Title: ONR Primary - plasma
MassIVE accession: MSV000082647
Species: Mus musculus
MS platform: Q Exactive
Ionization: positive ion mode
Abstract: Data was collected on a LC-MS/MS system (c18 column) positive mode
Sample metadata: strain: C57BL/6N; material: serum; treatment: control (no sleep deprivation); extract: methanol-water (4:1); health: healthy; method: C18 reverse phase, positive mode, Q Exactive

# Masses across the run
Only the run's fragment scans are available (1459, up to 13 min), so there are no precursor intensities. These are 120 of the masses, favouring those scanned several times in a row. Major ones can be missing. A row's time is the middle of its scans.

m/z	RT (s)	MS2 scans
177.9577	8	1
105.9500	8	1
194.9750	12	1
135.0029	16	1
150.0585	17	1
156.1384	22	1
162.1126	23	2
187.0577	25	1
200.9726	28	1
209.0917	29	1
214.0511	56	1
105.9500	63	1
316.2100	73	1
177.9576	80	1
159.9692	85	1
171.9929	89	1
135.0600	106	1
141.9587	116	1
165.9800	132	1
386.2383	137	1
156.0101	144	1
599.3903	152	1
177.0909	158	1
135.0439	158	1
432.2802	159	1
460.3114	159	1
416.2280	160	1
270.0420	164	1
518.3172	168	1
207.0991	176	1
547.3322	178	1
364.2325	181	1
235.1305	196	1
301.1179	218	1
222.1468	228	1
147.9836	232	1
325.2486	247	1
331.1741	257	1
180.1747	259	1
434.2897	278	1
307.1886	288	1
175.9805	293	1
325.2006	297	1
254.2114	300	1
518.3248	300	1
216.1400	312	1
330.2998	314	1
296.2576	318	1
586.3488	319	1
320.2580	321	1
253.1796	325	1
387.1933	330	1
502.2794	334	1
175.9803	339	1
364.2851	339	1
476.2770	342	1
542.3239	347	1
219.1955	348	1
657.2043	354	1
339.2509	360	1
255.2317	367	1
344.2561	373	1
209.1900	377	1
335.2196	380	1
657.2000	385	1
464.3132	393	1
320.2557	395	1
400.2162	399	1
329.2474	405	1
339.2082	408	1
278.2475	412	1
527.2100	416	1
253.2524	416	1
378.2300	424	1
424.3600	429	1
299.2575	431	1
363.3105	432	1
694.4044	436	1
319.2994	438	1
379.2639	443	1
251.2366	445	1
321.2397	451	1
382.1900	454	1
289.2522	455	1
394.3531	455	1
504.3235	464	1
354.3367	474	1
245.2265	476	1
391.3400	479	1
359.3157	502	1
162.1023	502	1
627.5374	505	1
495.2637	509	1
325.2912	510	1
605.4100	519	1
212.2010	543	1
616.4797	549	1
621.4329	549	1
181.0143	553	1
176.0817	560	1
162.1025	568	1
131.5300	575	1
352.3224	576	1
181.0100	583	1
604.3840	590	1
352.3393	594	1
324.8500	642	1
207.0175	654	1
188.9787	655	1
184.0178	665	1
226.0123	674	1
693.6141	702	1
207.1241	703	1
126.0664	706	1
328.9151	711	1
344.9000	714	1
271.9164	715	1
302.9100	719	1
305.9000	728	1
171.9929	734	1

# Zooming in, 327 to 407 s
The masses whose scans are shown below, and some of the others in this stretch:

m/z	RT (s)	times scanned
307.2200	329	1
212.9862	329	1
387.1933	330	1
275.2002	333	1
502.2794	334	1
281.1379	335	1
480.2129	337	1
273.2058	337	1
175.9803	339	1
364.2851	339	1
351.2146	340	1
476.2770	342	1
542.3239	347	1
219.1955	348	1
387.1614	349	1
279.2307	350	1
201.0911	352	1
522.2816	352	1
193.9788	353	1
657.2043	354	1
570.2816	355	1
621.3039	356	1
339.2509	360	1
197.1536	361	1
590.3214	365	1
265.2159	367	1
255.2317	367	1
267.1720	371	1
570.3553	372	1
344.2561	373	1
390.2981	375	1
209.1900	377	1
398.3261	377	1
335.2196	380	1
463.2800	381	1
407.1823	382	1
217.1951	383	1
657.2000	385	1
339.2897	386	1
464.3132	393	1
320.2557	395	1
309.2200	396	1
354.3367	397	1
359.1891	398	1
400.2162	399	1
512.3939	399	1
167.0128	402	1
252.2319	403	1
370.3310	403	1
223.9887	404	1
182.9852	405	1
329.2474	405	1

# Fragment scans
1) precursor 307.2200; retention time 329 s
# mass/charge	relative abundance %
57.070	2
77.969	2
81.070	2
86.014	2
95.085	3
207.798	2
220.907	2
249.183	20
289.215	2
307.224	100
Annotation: Fragments with one fitting formula: 95.085 C7H11+, 81.070 C6H9+, 57.070 C4H9+. No formula scored well. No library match.

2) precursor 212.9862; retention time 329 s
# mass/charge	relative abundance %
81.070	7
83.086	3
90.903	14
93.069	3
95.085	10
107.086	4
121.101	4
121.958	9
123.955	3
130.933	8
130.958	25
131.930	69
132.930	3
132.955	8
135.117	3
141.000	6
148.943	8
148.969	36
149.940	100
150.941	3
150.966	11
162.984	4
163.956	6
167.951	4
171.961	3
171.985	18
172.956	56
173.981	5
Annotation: Likely inorganic or metal-containing ion.

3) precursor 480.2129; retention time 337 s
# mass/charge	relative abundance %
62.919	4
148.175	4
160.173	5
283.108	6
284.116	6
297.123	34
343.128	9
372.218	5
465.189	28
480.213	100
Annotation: Tentative composition C26H30N3O6+.
Peak formulas, by exact mass: 283.108 C16H15N2O3+; 284.116 C16H16N2O3+•; 297.123 C17H17N2O3+; 343.128 C18H19N2O5+; 465.189 C25H27N3O6+•; 480.213 C26H30N3O6+ (precursor)

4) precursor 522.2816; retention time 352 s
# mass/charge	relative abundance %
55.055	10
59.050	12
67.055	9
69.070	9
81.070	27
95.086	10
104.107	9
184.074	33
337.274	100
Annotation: Tentatively the lipid LPS 18:2 (C24H44NO9P, [M+H]+).
Peak formulas, by exact mass: 55.055 C4H7+; 59.050 C3H7O+; 67.055 C5H7+; 69.070 C5H9+; 81.070 C6H9+; 95.086 C7H11+; 104.107 C5H14NO+; 184.074 C5H15NO4P+; 337.274 C21H37O3+

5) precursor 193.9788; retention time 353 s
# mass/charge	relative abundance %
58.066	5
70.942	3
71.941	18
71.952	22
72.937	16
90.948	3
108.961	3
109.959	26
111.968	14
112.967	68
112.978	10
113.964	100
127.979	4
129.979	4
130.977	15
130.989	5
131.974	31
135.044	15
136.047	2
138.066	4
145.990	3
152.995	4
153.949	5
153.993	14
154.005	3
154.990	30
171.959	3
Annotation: Likely inorganic or metal-containing ion.

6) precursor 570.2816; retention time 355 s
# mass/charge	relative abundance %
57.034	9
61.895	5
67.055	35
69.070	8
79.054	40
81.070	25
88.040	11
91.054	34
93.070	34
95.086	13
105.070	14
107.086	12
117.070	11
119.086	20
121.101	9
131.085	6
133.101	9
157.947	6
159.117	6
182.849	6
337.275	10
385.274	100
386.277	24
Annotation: Probably LPS 22:6, C28H44NO9P, as [M+H]+.
Peak formulas, by exact mass: 57.034 C3H5O+; 67.055 C5H7+; 69.070 C5H9+; 79.054 C6H7+; 81.070 C6H9+; 88.040 C3H6NO2+; 91.054 C7H7+; 93.070 C7H9+; 95.086 C7H11+; 105.070 C8H9+; 107.086 C8H11+; 117.070 C9H9+; 119.086 C9H11+; 121.101 C9H13+; 131.085 C10H11+; 133.101 C10H13+; 159.117 C12H15+; 337.275 C21H37O3+; 385.274 C25H37O3+

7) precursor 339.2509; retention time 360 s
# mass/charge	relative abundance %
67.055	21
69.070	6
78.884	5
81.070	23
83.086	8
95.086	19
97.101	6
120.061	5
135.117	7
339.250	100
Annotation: Tentative composition C18H36NaO4+.
Peak formulas, by exact mass: 67.055 C5H7+; 69.070 C5H9+; 81.070 C6H9+; 83.086 C6H11+; 95.086 C7H11+; 97.101 C7H13+; 135.117 C10H15+; 339.250 C18H36NaO4+ (precursor)
Ranked candidates for C18H36O4 [M+Na]+: 9,10-Dihydroxystearic acid, CCCCCCCCC(O)C(O)CCCCCCCC(=O)O 0.48; none of these 0.52

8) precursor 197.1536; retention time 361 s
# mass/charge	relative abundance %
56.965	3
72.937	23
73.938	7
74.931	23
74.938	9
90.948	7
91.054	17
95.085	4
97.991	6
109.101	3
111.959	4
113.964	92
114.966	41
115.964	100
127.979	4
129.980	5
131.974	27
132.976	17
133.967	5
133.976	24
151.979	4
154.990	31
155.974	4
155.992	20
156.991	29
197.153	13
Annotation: Tentative composition C12H21O2+. Much of the strong signal is not assigned to this ion.

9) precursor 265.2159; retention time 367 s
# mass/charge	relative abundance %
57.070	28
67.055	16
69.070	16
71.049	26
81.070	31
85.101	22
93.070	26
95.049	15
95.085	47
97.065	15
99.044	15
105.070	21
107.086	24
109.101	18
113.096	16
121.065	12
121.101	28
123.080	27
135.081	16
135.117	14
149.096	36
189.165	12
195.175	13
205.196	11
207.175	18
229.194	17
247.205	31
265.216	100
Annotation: The ion is C17H29O2+.
Peak formulas, by exact mass: 57.070 C4H9+; 67.055 C5H7+; 69.070 C5H9+; 71.049 C4H7O+; 81.070 C6H9+; 85.101 C6H13+; 93.070 C7H9+; 95.049 C6H7O+; 95.085 C7H11+; 97.065 C6H9O+; 99.044 C5H7O2+; 105.070 C8H9+; 107.086 C8H11+; 109.101 C8H13+; 113.096 C7H13O+; 121.065 C8H9O+; 121.101 C9H13+; 123.080 C8H11O+; 135.081 C9H11O+; 135.117 C10H15+; 149.096 C10H13O+; 189.165 C14H21+; 195.175 C13H23O+; 207.175 C14H23O+; 229.194 C17H25+; 247.205 C17H27O+; 265.216 C17H29O2+ (precursor)

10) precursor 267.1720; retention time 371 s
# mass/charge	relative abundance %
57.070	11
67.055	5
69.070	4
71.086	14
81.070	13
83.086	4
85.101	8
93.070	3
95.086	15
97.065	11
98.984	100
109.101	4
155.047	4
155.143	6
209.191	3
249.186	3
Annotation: Likely formula C12H27O4P ([M+H]+, ion C12H28O4P+). A better scan would help confirm this.
Peak formulas, by exact mass: 57.070 C4H9+; 67.055 C5H7+; 71.086 C5H11+; 81.070 C6H9+; 83.086 C6H11+; 85.101 C6H13+; 95.086 C7H11+; 97.065 C6H9O+; 98.984 H4O4P+; 109.101 C8H13+; 155.047 C4H12O4P+; 155.143 C10H19O+

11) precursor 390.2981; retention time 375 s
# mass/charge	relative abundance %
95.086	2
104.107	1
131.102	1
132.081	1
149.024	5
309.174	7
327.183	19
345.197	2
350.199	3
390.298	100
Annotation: The ion is C22H41NNaO3+. This ion alone may not settle the call.

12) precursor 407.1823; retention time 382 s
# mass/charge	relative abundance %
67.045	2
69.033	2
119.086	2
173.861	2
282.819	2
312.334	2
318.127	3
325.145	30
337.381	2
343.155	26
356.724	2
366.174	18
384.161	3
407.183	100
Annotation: Fragments with one fitting formula: 119.086 C9H11+, 69.033 C4H5O+. No formula scored well. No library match.

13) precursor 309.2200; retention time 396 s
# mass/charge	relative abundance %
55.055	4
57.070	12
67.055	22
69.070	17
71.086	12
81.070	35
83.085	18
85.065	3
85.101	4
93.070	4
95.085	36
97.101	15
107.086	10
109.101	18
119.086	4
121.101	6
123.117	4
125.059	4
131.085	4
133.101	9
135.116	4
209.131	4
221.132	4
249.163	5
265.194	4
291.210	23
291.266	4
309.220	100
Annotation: Tentative composition C22H29O+.
Peak formulas, by exact mass: 55.055 C4H7+; 57.070 C4H9+; 67.055 C5H7+; 69.070 C5H9+; 71.086 C5H11+; 81.070 C6H9+; 83.085 C6H11+; 85.065 C5H9O+; 85.101 C6H13+; 93.070 C7H9+; 95.085 C7H11+; 97.101 C7H13+; 107.086 C8H11+; 109.101 C8H13+; 119.086 C9H11+; 121.101 C9H13+; 123.117 C9H15+; 131.085 C10H11+; 133.101 C10H13+; 135.116 C10H15+; 221.132 C17H17+; 249.163 C19H21+; 265.194 C20H25+; 291.210 C22H27+; 309.220 C22H29O+ (precursor)

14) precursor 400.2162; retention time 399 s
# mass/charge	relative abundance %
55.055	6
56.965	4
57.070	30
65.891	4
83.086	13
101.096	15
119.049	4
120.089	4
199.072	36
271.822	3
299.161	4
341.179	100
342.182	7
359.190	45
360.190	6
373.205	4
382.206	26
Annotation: Mass differences fit H2O to 382.206. Fragments with one fitting formula: 101.096 C6H13O+, 83.086 C6H11+, 57.070 C4H9+, 55.055 C4H7+. No formula scored well. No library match.

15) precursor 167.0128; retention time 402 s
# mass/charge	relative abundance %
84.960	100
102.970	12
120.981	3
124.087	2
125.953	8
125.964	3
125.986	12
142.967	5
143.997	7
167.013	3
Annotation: Likely inorganic or metal-containing ion.

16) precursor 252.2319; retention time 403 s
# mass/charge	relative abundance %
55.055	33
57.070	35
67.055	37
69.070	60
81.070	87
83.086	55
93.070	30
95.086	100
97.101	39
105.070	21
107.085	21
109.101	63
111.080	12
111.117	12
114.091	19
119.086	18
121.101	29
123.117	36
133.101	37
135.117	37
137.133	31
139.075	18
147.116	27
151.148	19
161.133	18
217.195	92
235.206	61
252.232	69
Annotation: Tentatively the lipid FA 16:2 amide (C16H29NO, [M+H]+).
Peak formulas, by exact mass: 55.055 C4H7+; 57.070 C4H9+; 67.055 C5H7+; 69.070 C5H9+; 81.070 C6H9+; 83.086 C6H11+; 93.070 C7H9+; 95.086 C7H11+; 97.101 C7H13+; 105.070 C8H9+; 107.085 C8H11+; 109.101 C8H13+; 111.080 C7H11O+; 111.117 C8H15+; 114.091 C6H12NO+; 119.086 C9H11+; 121.101 C9H13+; 123.117 C9H15+; 133.101 C10H13+; 135.117 C10H15+; 137.133 C10H17+; 151.148 C11H19+; 217.195 C16H25+; 235.206 C16H27O+; 252.232 C16H30NO+ (precursor)

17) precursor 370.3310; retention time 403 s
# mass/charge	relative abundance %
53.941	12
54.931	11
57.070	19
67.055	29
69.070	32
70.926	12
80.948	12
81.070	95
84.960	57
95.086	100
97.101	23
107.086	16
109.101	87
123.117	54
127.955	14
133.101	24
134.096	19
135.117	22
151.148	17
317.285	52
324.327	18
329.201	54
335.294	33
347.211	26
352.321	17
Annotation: Tentatively the lipid FA 22:2;O (C22H40O3, [M+NH4]+).
Peak formulas, by exact mass: 57.070 C4H9+; 67.055 C5H7+; 69.070 C5H9+; 81.070 C6H9+; 95.086 C7H11+; 97.101 C7H13+; 107.086 C8H11+; 109.101 C8H13+; 123.117 C9H15+; 133.101 C10H13+; 135.117 C10H15+; 151.148 C11H19+; 317.285 C22H37O+; 324.327 C21H42NO+; 335.294 C22H39O2+; 352.321 C22H42NO2+

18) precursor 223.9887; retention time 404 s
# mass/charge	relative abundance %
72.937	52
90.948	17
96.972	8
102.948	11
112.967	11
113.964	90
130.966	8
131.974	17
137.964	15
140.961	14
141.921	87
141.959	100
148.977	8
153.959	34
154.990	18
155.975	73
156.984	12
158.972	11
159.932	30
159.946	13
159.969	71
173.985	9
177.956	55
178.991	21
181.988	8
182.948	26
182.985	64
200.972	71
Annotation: Likely inorganic or metal-containing ion.

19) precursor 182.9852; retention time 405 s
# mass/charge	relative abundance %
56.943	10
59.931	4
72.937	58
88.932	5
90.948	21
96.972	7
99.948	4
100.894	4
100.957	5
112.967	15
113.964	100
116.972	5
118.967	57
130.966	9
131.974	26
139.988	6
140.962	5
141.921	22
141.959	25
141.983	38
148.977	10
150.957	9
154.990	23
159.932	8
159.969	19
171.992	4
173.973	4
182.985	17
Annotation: Likely inorganic or metal-containing ion.

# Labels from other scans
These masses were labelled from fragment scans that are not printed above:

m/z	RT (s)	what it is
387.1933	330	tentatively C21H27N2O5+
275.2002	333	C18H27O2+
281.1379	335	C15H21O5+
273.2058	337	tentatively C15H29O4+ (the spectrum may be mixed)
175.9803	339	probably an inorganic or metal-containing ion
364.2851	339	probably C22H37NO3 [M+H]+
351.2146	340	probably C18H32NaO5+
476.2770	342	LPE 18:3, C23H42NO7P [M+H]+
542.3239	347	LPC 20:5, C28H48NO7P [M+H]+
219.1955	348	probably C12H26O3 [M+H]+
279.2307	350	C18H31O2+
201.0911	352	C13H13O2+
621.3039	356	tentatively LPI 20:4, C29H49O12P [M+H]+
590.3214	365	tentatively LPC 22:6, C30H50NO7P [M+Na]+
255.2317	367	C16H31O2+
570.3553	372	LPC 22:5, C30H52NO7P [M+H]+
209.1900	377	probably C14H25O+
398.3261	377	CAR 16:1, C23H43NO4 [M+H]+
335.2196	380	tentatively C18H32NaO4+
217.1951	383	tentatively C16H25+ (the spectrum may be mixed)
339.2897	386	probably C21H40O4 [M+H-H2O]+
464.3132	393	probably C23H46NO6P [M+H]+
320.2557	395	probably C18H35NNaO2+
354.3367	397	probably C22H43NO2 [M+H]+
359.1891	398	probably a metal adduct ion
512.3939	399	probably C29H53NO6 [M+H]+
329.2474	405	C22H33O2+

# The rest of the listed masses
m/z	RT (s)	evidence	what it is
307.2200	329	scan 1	not assigned
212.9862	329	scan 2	probably an inorganic or metal-containing ion
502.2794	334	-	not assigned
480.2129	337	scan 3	tentatively C26H30N3O6+
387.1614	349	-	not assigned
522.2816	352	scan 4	tentatively LPS 18:2, C24H44NO9P [M+H]+
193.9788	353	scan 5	probably an inorganic or metal-containing ion
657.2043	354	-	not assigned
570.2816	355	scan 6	likely LPS 22:6, C28H44NO9P [M+H]+
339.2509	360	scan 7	tentatively C18H36NaO4+
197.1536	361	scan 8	tentatively C12H21O2+ (the spectrum may be mixed)
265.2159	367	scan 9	C17H29O2+
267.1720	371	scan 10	probably C12H27O4P [M+H]+
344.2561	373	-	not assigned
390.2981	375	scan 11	probably C22H41NNaO3+
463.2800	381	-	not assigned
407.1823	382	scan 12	not assigned
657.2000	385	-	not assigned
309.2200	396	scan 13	tentatively C22H29O+
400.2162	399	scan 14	not assigned
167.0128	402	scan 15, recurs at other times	probably an inorganic or metal-containing ion (perhaps background, or a peak's tail)
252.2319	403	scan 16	tentatively FA 16:2 amide, C16H29NO [M+H]+
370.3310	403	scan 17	tentatively FA 22:2;O, C22H40O3 [M+NH4]+
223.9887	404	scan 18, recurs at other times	probably an inorganic or metal-containing ion (perhaps background, or a peak's tail)
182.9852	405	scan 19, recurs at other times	probably an inorganic or metal-containing ion (perhaps background, or a peak's tail)